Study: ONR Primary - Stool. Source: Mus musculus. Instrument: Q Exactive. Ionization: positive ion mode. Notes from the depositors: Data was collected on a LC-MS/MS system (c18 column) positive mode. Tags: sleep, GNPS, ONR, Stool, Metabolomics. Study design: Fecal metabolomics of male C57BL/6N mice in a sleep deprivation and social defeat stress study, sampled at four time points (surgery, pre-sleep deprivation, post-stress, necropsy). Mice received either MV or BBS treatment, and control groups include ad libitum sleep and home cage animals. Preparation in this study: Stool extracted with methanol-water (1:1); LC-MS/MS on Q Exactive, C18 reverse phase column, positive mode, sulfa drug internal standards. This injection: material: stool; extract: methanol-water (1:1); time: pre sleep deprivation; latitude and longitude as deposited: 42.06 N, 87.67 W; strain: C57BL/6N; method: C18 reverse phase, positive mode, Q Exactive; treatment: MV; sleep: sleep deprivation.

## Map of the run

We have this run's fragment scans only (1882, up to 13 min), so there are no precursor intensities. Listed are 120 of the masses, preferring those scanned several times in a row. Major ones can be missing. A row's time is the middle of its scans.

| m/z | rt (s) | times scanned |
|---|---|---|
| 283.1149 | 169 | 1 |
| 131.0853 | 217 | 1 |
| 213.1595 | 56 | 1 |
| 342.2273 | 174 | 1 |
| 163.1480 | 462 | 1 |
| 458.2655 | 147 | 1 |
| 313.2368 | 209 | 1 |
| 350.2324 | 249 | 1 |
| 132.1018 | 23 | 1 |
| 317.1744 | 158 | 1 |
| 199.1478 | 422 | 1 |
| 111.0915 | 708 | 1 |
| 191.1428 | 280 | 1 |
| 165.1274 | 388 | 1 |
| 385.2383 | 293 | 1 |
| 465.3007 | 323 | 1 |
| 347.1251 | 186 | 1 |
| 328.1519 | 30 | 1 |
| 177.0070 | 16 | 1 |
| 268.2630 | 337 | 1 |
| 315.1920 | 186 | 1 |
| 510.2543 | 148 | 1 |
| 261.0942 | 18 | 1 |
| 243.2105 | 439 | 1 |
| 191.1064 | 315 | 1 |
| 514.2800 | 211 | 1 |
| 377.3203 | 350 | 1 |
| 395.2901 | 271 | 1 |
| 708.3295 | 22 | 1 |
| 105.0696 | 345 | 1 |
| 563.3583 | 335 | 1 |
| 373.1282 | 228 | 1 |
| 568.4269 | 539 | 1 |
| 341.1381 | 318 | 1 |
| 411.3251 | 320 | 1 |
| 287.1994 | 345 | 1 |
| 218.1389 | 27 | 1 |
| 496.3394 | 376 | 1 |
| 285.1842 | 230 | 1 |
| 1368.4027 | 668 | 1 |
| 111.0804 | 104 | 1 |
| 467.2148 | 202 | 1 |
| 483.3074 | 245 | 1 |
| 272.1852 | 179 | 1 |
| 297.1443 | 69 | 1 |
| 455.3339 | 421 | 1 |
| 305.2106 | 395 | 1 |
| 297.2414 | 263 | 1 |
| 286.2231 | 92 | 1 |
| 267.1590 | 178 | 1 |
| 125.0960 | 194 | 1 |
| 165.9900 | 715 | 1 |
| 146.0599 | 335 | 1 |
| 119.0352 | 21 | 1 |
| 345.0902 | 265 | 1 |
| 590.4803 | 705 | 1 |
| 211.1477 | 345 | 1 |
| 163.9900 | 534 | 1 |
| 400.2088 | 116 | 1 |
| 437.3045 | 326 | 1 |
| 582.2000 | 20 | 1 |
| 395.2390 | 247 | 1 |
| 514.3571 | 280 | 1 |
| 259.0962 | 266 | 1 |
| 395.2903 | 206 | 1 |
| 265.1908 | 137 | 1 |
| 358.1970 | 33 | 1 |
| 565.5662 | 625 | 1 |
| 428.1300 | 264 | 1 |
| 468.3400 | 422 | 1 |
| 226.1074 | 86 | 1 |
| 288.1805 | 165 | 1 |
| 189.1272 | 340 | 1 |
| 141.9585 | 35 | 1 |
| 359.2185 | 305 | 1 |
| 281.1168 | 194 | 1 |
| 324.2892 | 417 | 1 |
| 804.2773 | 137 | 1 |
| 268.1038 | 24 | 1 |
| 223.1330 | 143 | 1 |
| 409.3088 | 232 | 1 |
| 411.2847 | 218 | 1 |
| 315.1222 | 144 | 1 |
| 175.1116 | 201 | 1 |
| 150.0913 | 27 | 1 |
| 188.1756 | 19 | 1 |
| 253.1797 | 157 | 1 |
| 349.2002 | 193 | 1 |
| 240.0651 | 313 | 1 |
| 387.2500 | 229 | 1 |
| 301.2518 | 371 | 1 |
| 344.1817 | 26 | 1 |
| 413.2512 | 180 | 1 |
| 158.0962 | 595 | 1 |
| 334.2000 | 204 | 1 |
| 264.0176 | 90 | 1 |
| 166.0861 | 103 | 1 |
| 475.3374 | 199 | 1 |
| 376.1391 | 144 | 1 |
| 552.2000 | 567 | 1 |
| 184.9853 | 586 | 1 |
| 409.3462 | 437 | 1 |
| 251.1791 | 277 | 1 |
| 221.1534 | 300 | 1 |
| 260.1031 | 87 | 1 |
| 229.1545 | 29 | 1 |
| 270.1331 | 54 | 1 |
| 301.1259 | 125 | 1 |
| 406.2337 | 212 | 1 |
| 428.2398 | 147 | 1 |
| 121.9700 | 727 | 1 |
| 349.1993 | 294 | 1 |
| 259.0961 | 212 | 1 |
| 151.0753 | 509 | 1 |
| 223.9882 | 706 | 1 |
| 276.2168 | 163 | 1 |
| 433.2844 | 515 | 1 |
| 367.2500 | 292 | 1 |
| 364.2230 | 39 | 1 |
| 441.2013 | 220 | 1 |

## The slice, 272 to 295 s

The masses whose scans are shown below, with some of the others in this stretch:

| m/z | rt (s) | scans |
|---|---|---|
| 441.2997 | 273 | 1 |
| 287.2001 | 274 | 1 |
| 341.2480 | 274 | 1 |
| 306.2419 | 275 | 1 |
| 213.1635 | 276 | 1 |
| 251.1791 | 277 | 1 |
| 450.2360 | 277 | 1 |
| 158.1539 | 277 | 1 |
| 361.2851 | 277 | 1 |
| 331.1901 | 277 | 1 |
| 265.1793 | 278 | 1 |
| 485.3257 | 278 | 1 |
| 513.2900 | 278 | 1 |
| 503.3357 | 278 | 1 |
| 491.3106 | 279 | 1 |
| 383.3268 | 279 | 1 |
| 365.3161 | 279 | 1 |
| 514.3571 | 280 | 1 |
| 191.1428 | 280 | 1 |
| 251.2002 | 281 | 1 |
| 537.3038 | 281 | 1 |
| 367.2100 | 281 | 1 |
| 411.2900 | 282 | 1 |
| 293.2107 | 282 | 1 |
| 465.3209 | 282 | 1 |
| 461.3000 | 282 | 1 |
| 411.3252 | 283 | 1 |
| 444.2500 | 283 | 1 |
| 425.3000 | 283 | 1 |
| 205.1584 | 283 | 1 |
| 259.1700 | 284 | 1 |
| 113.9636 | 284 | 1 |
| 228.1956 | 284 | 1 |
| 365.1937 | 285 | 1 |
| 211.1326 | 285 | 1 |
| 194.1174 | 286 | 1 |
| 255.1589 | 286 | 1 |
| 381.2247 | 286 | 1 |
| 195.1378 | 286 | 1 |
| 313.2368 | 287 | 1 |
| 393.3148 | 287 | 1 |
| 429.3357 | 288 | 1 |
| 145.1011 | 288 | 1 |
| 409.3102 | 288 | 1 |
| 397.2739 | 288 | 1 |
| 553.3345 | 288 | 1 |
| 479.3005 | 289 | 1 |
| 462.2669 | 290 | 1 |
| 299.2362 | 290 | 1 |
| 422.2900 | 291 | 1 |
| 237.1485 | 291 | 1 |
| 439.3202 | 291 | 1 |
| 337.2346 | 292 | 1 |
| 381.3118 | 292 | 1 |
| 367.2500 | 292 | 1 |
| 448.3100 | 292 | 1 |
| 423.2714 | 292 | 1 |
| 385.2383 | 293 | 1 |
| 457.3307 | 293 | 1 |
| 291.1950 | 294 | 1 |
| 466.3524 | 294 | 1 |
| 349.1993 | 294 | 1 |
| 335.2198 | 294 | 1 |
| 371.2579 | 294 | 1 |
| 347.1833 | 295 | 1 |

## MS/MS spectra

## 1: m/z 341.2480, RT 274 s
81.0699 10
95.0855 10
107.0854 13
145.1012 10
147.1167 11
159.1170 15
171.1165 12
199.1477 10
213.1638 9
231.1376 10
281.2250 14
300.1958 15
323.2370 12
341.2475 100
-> Ion C23H33O2+, likely [M+H-2H2O]+ of C23H36O4; structure open. Likely class: Steroids and steroid derivatives.
Structure candidates for C23H36O4 [M+H-2H2O]+, most likely first:
CC(CC(=O)O)C1CCC2C3C=CC4CC(O)CCC4(C)C3CC(O)C12C, p=0.08
CC(CC(=O)O)C1C=CC2C3C(O)CC4CC(O)CCC4(C)C3CCC12C (in silico), p=0.03
none of these, p=0.89
Annotated peaks:
81.0699: C6H9+
95.0855: C7H11+
107.0854: C8H11+
145.1012: C11H13+
147.1167: C11H15+
159.1170: C12H15+
171.1165: C13H15+
199.1477: C15H19+
213.1638: C16H21+
231.1376: C15H19O2+
323.2370: C23H31O+ loss of H2O
341.2475: C23H33O2+ precursor

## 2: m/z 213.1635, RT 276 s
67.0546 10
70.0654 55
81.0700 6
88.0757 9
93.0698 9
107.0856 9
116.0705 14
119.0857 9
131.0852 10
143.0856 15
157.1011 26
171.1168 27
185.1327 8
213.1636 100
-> Precursor loses C2H4 to 185.1327, C3H6 to 171.1168, C4H8 to 157.1011. Fragments with one fitting formula: 171.1168 C13H15+, 157.1011 C12H13+, 143.0856 C11H11+, 131.0852 C10H11+, 119.0857 C9H11+, 107.0856 C8H11+, 93.0698 C7H9+, 81.0700 C6H9+, 67.0546 C5H7+. No confident formula. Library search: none.

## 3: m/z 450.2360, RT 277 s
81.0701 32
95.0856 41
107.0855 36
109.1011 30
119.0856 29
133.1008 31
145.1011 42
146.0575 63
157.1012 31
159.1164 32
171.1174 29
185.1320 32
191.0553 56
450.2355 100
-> Fragments with one fitting formula: 171.1174 C13H15+, 159.1164 C12H15+, 157.1012 C12H13+, 145.1011 C11H13+, 133.1008 C10H13+, 119.0856 C9H11+, 109.1011 C8H13+, 107.0855 C8H11+, 95.0856 C7H11+, 81.0701 C6H9+. No confident formula. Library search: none.

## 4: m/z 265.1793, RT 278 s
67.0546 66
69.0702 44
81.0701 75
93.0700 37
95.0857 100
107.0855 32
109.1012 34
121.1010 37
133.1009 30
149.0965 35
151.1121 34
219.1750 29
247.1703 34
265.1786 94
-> Precursor loses CH2O2 to 219.1750. Fragments with one fitting formula: 151.1121 C10H15O+, 149.0965 C10H13O+, 133.1009 C10H13+, 121.1010 C9H13+, 109.1012 C8H13+, 107.0855 C8H11+, 95.0857 C7H11+, 93.0700 C7H9+, 81.0701 C6H9+, 69.0702 C5H9+, 67.0546 C5H7+. No confident formula. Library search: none.

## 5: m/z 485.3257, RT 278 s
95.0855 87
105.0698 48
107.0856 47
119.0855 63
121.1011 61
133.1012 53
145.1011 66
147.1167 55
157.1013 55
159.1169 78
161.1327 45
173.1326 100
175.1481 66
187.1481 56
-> Ion C30H45O5+, likely [M+H]+ of C30H44O5; structure open.
Annotated peaks:
95.0855: C7H11+
105.0698: C8H9+
107.0856: C8H11+
119.0855: C9H11+
121.1011: C9H13+
133.1012: C10H13+
145.1011: C11H13+
147.1167: C11H15+
157.1013: C12H13+
159.1169: C12H15+
161.1327: C12H17+
173.1326: C13H17+
175.1481: C13H19+
187.1481: C14H19+

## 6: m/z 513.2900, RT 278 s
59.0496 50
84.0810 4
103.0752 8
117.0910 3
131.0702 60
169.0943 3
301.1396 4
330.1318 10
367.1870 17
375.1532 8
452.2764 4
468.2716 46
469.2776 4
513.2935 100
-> Fragments with one fitting formula: 131.0702 C6H11O3+, 117.0910 C6H13O2+, 103.0752 C5H11O2+, 84.0810 C5H10N+, 59.0496 C3H7O+. No confident formula. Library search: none.

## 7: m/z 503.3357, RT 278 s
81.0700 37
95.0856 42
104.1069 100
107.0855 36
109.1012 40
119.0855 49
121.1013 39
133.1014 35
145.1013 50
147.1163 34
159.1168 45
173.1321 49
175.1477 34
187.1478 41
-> Ion formula C30H47O6+; adduct and structure open.
Annotated peaks:
81.0700: C6H9+
95.0856: C7H11+
107.0855: C8H11+
109.1012: C8H13+
119.0855: C9H11+
121.1013: C9H13+
133.1014: C10H13+
145.1013: C11H13+
147.1163: C11H15+
159.1168: C12H15+
173.1321: C13H17+
175.1477: C13H19+
187.1478: C14H19+

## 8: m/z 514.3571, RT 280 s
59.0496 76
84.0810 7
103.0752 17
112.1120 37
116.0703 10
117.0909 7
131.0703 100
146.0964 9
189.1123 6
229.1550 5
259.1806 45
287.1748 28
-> Best ion formula, uncertain: C24H52NO10+.
Annotated peaks:
59.0496: C3H7O+
103.0752: C5H11O2+
117.0909: C6H13O2+
131.0703: C6H11O3+
189.1123: C9H17O4+

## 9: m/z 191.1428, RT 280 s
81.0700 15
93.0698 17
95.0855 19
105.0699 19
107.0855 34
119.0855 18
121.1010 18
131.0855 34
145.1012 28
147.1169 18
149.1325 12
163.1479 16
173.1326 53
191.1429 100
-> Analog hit: Dihydrojasmonic Acid | CCCCCC1C(=O)CCC1CC(=O)O | [M+H-2H2O]+ | delta +14.0157 | +CH2. (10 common, 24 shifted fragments) That gives C13H19O+. Likely change: one more CH2 (methylated form or homolog). The formula is firmer than the structure.
Annotated peaks:
81.0700: C6H9+
93.0698: C7H9+ loss of C6H10O
95.0855: C7H11+ loss of C6H8O
105.0699: C8H9+ loss of C5H10O
107.0855: C8H11+ loss of C5H8O
119.0855: C9H11+ loss of C4H8O
121.1010: C9H13+ loss of C4H6O
131.0855: C10H11+ loss of C3H8O
145.1012: C11H13+ loss of C2H6O
147.1169: C11H15+ loss of C2H4O
149.1325: C11H17+ loss of C2H2O
163.1479: C12H19+ loss of CO
173.1326: C13H17+ loss of H2O
191.1429: C13H19O+ precursor

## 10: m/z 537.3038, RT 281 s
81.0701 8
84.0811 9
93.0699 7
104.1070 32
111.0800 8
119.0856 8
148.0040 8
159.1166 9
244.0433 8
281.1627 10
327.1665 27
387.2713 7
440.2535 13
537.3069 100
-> Ion C28H42N4NaO5+, likely [M+Na]+ of C28H42N4O5; structure open. Another ion of the same compound would help confirm this.
Annotated peaks:
81.0701: C6H9+
84.0811: C5H10N+
93.0699: C7H9+
104.1070: C5H14NO+
111.0800: C7H11O+
119.0856: C9H11+
159.1166: C12H15+
281.1627: C16H22N2NaO+
387.2713: C20H36N4NaO2+
537.3069: C28H42N4NaO5+ precursor

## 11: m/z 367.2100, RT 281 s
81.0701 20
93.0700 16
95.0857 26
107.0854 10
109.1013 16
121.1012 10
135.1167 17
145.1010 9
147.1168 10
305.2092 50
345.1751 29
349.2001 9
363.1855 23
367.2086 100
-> Best ion formula, uncertain: C18H32NaO6+. This scan alone may not settle the call.
Annotated peaks:
81.0701: C6H9+
93.0700: C7H9+
95.0857: C7H11+
107.0854: C8H11+
109.1013: C8H13+
121.1012: C9H13+
135.1167: C10H15+
145.1010: C11H13+
147.1168: C11H15+
305.2092: C17H30NaO3+ loss of CH2O3
367.2086: C18H32NaO6+ precursor

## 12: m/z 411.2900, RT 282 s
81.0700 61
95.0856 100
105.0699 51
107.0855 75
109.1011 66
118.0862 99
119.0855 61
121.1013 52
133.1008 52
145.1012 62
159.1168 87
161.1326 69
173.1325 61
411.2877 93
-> Ion formula C27H39O3+; adduct and structure open. This scan alone may not settle the call.
Structure candidates, most likely first:
CC(=O)OC1CC2C3(C)CCCC(C)(C)C3CCC2(C)C2CC=C(C=O)C(C=O)C12C as [M+H-H2O]+, p=0.06
CC(C=CC(O)C(C)(C)C(=O)O)C1CCC2C(=CC=C3CC(O)CC(O)C3)CCCC21C as [M+H-2H2O]+, p=0.03
CC(=O)OC1CCC2(C)C3CCC4(C)C(CC5CCCCC54C(C)=O)C3CC3OC32C1 as [M+H-H2O]+, p=0.03
none of these, p=0.88
Annotated peaks:
81.0700: C6H9+
95.0856: C7H11+
105.0699: C8H9+
107.0855: C8H11+
109.1011: C8H13+
119.0855: C9H11+
121.1013: C9H13+
133.1008: C10H13+
145.1012: C11H13+
159.1168: C12H15+
161.1326: C12H17+
173.1325: C13H17+
411.2877: C27H39O3+ precursor

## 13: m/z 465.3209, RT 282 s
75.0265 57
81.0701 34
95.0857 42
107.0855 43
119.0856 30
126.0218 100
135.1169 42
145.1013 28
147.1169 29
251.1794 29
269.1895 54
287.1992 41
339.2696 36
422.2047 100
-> Ion C27H45O6+, likely [M+H]+ of C27H44O6; structure open. Likely class: Steroids and steroid derivatives. This scan alone may not settle the call.
Annotated peaks:
81.0701: C6H9+
95.0857: C7H11+
107.0855: C8H11+
119.0856: C9H11+
135.1169: C10H15+
145.1013: C11H13+
147.1169: C11H15+
251.1794: C19H23+

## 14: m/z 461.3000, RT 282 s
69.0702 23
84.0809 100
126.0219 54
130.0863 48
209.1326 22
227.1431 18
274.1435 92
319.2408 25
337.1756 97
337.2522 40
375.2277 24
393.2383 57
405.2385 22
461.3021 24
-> Ion C26H41N2O5+, likely [M+H]+ of C26H40N2O5; structure open.
Annotated peaks:
69.0702: C5H9+
84.0809: C5H10N+
130.0863: C6H12NO2+
209.1326: C16H17+
227.1431: C16H19O+
274.1435: C16H20NO3+
319.2408: C24H31+
337.1756: C17H25N2O5+
337.2522: C24H33O+
375.2277: C21H31N2O4+ loss of C5H10O
393.2383: C21H33N2O5+ loss of C5H8
405.2385: C22H33N2O5+ loss of C4H8
461.3021: C26H41N2O5+ precursor

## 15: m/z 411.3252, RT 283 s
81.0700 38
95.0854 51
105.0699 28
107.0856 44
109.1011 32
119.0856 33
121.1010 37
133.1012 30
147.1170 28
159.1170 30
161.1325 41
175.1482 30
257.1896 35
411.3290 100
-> Fragments with one fitting formula: 161.1325 C12H17+, 159.1170 C12H15+, 147.1170 C11H15+, 133.1012 C10H13+, 121.1010 C9H13+, 119.0856 C9H11+, 109.1011 C8H13+, 107.0856 C8H11+, 105.0699 C8H9+, 95.0854 C7H11+, 81.0700 C6H9+. No confident formula. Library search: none.

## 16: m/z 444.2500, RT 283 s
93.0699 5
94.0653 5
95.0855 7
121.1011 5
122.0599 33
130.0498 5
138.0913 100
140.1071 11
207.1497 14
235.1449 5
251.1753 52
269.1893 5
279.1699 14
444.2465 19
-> Fragments with one fitting formula: 140.1071 C8H14NO+, 138.0913 C8H12NO+, 122.0599 C7H8NO+, 121.1011 C9H13+, 95.0855 C7H11+, 94.0653 C6H8N+, 93.0699 C7H9+. Candidate ion formulas, none certain: C24H34N3O5+ 0.09. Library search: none.

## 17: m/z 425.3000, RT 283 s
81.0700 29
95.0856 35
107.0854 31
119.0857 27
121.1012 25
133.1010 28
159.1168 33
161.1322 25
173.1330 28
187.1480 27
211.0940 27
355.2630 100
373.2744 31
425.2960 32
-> Fragments with one fitting formula: 173.1330 C13H17+, 161.1322 C12H17+, 159.1168 C12H15+, 133.1010 C10H13+, 121.1012 C9H13+, 119.0857 C9H11+, 107.0854 C8H11+, 95.0856 C7H11+, 81.0700 C6H9+. No confident formula. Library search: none.

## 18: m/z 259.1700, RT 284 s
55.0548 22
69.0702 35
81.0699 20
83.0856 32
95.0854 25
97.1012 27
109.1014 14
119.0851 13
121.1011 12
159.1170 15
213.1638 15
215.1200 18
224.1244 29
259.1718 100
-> Precursor loses CH2O2 to 213.1638. Fragments with one fitting formula: 159.1170 C12H15+, 121.1011 C9H13+, 119.0851 C9H11+, 109.1014 C8H13+, 97.1012 C7H13+, 95.0854 C7H11+, 83.0856 C6H11+, 81.0699 C6H9+, 69.0702 C5H9+, 55.0548 C4H7+. No confident formula. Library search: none.

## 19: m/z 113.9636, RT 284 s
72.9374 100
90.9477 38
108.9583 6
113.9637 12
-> Reads as iron adduct ion (FeC2H4NO+).

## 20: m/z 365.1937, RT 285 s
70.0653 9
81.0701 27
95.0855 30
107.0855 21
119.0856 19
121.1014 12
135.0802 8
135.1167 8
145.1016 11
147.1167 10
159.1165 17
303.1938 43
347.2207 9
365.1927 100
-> Fragments with one fitting formula: 159.1165 C12H15+, 147.1167 C11H15+, 145.1016 C11H13+, 135.1167 C10H15+, 135.0802 C9H11O+, 121.1014 C9H13+, 119.0856 C9H11+, 107.0855 C8H11+, 95.0855 C7H11+, 81.0701 C6H9+, 70.0653 C4H8N+. Commonly read as 70.0653 (proline immonium), though other structures fit. No confident formula. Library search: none.

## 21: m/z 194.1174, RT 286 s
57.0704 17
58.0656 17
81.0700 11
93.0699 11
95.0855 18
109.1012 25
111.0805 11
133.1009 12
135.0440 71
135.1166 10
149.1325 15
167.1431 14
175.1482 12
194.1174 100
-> Ion C11H16NO2+, likely [M]+ of C11H16NO2; structure open.
Structure candidates for C11H16NO2 [M]+, most likely first:
(4-carboxyphenyl)methyl-trimethylazanium, C[N+](C)(C)Cc1ccc(C(=O)O)cc1, p=0.46
none of these, p=0.54
Annotated peaks:
57.0704: C4H9+
58.0656: C3H8N+
81.0700: C6H9+
93.0699: C7H9+
95.0855: C7H11+ loss of C4H5NO2
109.1012: C8H13+ loss of C3H3NO2
111.0805: C7H11O+ loss of C4H5NO
133.1009: C10H13+ loss of CH3NO2
135.0440: C8H7O2+ loss of C3H9N
135.1166: C10H15+ loss of CHNO2
194.1174: C11H16NO2+ precursor

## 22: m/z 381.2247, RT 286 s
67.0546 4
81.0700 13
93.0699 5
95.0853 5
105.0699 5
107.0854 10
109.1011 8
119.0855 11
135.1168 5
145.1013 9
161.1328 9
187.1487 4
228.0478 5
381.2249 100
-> Fragments with one fitting formula: 161.1328 C12H17+, 145.1013 C11H13+, 135.1168 C10H15+, 119.0855 C9H11+, 109.1011 C8H13+, 107.0854 C8H11+, 105.0699 C8H9+, 95.0853 C7H11+, 93.0699 C7H9+, 81.0700 C6H9+, 67.0546 C5H7+. No confident formula. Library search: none.

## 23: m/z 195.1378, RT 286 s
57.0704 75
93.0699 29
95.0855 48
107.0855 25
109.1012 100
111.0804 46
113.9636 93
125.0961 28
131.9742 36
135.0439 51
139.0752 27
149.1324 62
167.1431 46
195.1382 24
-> Ion C12H19O2+, likely [M+H]+ of C12H18O2; structure open.
Annotated peaks:
57.0704: C4H9+
93.0699: C7H9+
95.0855: C7H11+
107.0855: C8H11+ loss of C4H8O2
109.1012: C8H13+ loss of C4H6O2
111.0804: C7H11O+ loss of C5H8O
125.0961: C8H13O+ loss of C4H6O
139.0752: C8H11O2+ loss of C4H8
149.1324: C11H17+ loss of CH2O2
167.1431: C11H19O+ loss of CO
195.1382: C12H19O2+ precursor

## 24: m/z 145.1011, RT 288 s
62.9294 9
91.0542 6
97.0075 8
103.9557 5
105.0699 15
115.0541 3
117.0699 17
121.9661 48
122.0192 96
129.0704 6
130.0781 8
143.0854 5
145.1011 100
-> Ion formula C11H13+; adduct and structure open. This scan alone may not settle the call. Some main peaks are unassigned, so the spectrum may be mixed.

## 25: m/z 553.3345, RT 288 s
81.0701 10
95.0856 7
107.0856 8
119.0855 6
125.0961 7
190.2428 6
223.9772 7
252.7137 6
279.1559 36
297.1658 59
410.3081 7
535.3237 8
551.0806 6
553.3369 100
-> Best ion formula, uncertain: C28H50NaO9+.

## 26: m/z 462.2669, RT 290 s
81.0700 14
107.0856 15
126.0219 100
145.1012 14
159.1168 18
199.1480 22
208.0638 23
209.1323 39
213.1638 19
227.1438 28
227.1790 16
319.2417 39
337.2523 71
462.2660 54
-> Best ion formula, uncertain: C26H40NO4S+.
Annotated peaks:
81.0700: C6H9+
107.0856: C8H11+
126.0219: C2H8NO3S+
145.1012: C11H13+
159.1168: C12H15+
199.1480: C15H19+
208.0638: C7H14NO4S+
209.1323: C16H17+
213.1638: C16H21+
227.1438: C16H19O+
227.1790: C17H23+
319.2417: C24H31+
337.2523: C24H33O+
462.2660: C26H40NO4S+ precursor

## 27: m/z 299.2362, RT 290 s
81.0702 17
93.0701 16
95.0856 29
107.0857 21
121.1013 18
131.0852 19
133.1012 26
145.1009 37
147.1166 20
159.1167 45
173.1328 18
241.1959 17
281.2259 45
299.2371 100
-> Ion formula C21H31O+; adduct and structure open. Likely class: Steroids and steroid derivatives.
Structure candidates, most likely first:
5beta-pregnan-3,20-dione, CC(=O)C1CCC2C3CCC4CC(=O)CCC4(C)C3CCC12C as [M+H-H2O]+, p=0.36
CC1=CCC2=C3CCC4CC(=O)CCC4(C)C3CCC2(C)C1 as [M+H]+, p=0.04
C=C=C1CCC2C3CC=C4CC(O)CCC4(C)C3CCC12C as [M+H]+, p=0.04
none of these, p=0.56
Annotated peaks:
81.0702: C6H9+
93.0701: C7H9+
95.0856: C7H11+
107.0857: C8H11+
121.1013: C9H13+
131.0852: C10H11+
133.1012: C10H13+
145.1009: C11H13+
147.1166: C11H15+
159.1167: C12H15+
173.1328: C13H17+
241.1959: C18H25+ loss of C3H6O
281.2259: C21H29+ loss of H2O
299.2371: C21H31O+ precursor

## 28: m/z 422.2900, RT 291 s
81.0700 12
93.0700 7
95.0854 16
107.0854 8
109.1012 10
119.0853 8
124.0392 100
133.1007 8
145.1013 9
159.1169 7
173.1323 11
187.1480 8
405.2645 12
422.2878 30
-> Ion formula C24H40NO5+; adduct and structure open.
Annotated peaks:
81.0700: C6H9+
93.0700: C7H9+
95.0854: C7H11+
107.0854: C8H11+
109.1012: C8H13+
119.0853: C9H11+
124.0392: C6H6NO2+
133.1007: C10H13+
145.1013: C11H13+
159.1169: C12H15+
173.1323: C13H17+
187.1480: C14H19+
405.2645: C24H37O5+ loss of NH3
422.2878: C24H40NO5+ precursor

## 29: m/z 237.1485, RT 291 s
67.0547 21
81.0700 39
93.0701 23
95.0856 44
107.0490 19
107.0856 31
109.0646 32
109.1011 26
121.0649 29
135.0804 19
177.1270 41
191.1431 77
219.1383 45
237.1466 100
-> Level 3: related to the [M+H-H2O]+ ion of 5-(6-Methyl-6-hydroxyheptyl)furan-2(5H)-one, CC(C)(O)CCCCCC1C=CC(=O)O1, with +C2H2O (+42.0106 Da). (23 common, 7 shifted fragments) That gives C14H21O3+. Reads as an acetyl group added. The scaffold is a hypothesis.
Annotated peaks:
67.0547: C5H7+
81.0700: C6H9+
93.0701: C7H9+
95.0856: C7H11+
107.0490: C7H7O+
107.0856: C8H11+
109.0646: C7H9O+
109.1011: C8H13+
121.0649: C8H9O+
135.0804: C9H11O+
177.1270: C12H17O+ loss of C2H4O2
191.1431: C13H19O+ loss of CH2O2
219.1383: C14H19O2+ loss of H2O
237.1466: C14H21O3+ precursor

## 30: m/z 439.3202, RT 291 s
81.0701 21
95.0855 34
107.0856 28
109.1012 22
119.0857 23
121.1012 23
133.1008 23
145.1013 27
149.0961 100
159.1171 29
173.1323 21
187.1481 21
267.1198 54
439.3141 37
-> Fragments with one fitting formula: 173.1323 C13H17+, 159.1171 C12H15+, 149.0961 C10H13O+, 145.1013 C11H13+, 133.1008 C10H13+, 121.1012 C9H13+, 119.0857 C9H11+, 109.1012 C8H13+, 107.0856 C8H11+, 95.0855 C7H11+, 81.0701 C6H9+. No confident formula. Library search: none.

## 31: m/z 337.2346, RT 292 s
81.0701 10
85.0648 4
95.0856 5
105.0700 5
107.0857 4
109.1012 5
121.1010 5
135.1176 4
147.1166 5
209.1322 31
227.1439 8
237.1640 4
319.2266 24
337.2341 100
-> Ion C18H34NaO4+, likely [M+Na]+ of C18H34O4; structure open.

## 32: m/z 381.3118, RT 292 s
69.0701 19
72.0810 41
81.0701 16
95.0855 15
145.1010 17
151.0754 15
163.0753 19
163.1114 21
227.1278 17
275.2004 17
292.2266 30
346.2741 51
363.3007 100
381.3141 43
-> Ion C22H41N2O3+, likely [M+H]+ of C22H40N2O3; structure open.
Annotated peaks:
69.0701: C5H9+
72.0810: C4H10N+
81.0701: C6H9+
95.0855: C7H11+
145.1010: C11H13+
151.0754: C9H11O2+
163.0753: C10H11O2+
163.1114: C11H15O+
292.2266: C18H30NO2+ loss of C4H11NO
346.2741: C22H36NO2+ loss of H2O + NH3
363.3007: C22H39N2O2+ loss of H2O
381.3141: C22H41N2O3+ precursor

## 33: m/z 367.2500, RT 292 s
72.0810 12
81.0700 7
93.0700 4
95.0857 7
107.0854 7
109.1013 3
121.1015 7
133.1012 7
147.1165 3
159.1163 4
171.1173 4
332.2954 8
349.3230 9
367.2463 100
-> Fragments with one fitting formula: 159.1163 C12H15+, 147.1165 C11H15+, 133.1012 C10H13+, 121.1015 C9H13+, 109.1013 C8H13+, 107.0854 C8H11+, 95.0857 C7H11+, 93.0700 C7H9+, 81.0700 C6H9+, 72.0810 C4H10N+. No confident formula. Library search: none.

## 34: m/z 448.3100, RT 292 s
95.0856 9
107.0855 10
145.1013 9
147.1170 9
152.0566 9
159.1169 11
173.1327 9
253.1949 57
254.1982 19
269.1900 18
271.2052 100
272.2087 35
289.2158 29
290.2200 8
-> Fragments with one fitting formula: 173.1327 C13H17+, 159.1169 C12H15+, 147.1170 C11H15+, 145.1013 C11H13+, 107.0855 C8H11+, 95.0856 C7H11+. No confident formula. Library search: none.

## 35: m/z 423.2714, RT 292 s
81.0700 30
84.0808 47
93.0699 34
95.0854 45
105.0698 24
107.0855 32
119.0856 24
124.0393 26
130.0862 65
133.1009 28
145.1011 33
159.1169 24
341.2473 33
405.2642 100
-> Fragments with one fitting formula: 159.1169 C12H15+, 145.1011 C11H13+, 133.1009 C10H13+, 130.0862 C6H12NO2+, 124.0393 C6H6NO2+, 119.0856 C9H11+, 107.0855 C8H11+, 105.0698 C8H9+, 95.0854 C7H11+, 93.0699 C7H9+, 84.0808 C5H10N+, 81.0700 C6H9+. Commonly read as 84.0808 (lysine or pipecolate immonium), though other structures fit. No confident formula. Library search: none.

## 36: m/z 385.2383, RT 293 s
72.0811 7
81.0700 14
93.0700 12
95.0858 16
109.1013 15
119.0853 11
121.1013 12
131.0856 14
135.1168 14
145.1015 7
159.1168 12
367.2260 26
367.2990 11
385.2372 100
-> Best ion formula, uncertain: C24H33O4+.
Annotated peaks:
81.0700: C6H9+
93.0700: C7H9+
95.0858: C7H11+
109.1013: C8H13+
119.0853: C9H11+
121.1013: C9H13+
131.0856: C10H11+
135.1168: C10H15+
145.1015: C11H13+
159.1168: C12H15+
367.2260: C24H31O3+ loss of H2O
385.2372: C24H33O4+ precursor

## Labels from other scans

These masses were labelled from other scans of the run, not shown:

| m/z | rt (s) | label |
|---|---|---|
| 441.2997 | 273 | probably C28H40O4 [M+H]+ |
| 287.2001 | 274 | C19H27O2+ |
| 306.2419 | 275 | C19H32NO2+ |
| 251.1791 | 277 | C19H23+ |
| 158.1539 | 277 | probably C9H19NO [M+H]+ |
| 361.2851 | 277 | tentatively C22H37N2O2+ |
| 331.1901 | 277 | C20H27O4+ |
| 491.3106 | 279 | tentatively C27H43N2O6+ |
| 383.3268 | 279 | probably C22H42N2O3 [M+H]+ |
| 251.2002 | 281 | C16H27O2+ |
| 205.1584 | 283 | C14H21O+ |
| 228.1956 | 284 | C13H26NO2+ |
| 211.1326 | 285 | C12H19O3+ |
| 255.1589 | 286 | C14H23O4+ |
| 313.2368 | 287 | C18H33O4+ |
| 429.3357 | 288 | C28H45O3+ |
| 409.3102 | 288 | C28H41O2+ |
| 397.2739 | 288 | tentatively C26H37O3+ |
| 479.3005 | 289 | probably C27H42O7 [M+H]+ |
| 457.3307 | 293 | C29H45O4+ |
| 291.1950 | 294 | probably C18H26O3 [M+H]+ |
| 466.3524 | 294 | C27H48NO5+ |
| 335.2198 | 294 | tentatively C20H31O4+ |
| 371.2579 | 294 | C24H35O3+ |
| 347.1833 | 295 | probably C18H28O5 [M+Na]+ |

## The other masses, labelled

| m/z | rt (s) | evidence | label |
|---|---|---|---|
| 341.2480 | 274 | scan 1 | probably C23H36O4 [M+H-2H2O]+ |
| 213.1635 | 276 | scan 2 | unknown |
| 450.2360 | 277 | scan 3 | unknown |
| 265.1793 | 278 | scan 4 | unknown |
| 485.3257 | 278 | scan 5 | probably C30H44O5 [M+H]+ |
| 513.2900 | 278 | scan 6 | unknown |
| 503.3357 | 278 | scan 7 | C30H47O6+ |
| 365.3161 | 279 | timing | probably [M+H-H2O]+ of the molecule that gives 383.3268 (C22H42N2O3) |
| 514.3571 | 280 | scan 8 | tentatively C24H52NO10+ |
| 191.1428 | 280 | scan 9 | C13H19O+ |
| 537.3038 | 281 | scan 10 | probably C28H42N4O5 [M+Na]+ |
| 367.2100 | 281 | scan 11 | tentatively C18H32NaO6+ |
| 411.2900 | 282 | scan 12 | probably C27H39O3+ |
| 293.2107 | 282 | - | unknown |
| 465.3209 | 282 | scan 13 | probably C27H44O6 [M+H]+ |
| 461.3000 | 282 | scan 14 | probably C26H40N2O5 [M+H]+ |
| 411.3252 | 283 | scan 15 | unknown |
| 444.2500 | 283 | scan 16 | unknown |
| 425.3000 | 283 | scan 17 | unknown |
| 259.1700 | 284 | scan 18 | unknown |
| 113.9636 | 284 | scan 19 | probably an iron adduct ion |
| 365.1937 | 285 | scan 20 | unknown |
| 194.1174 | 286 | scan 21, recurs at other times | probably C11H16NO2 [M]+ (perhaps background, or a peak's tail) |
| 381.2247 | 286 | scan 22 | unknown |
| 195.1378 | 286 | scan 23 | probably C12H18O2 [M+H]+ |
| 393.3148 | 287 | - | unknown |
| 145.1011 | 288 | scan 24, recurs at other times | probably C11H13+ (the spectrum may be mixed) (perhaps background, or a peak's tail) |
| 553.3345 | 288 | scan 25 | tentatively C28H50NaO9+ |
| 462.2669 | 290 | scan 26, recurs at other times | tentatively C26H40NO4S+ (perhaps background, or a peak's tail) |
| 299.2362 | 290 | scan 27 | C21H31O+ |
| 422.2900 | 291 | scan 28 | C24H40NO5+ |
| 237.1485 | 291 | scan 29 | C14H21O3+ |
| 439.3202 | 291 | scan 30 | unknown |
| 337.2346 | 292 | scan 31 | probably C18H34O4 [M+Na]+ |
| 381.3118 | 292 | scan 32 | probably C22H40N2O3 [M+H]+ |
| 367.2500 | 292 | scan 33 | unknown |
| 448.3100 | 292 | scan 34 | unknown |
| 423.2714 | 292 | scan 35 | unknown |
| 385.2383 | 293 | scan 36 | tentatively C24H33O4+ |
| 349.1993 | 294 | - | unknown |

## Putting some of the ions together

- At 279 s, 2 masses probably come from one molecule, C22H42N2O3: 383.3268 [M+H]+ and 365.3161 [M+H-H2O]+.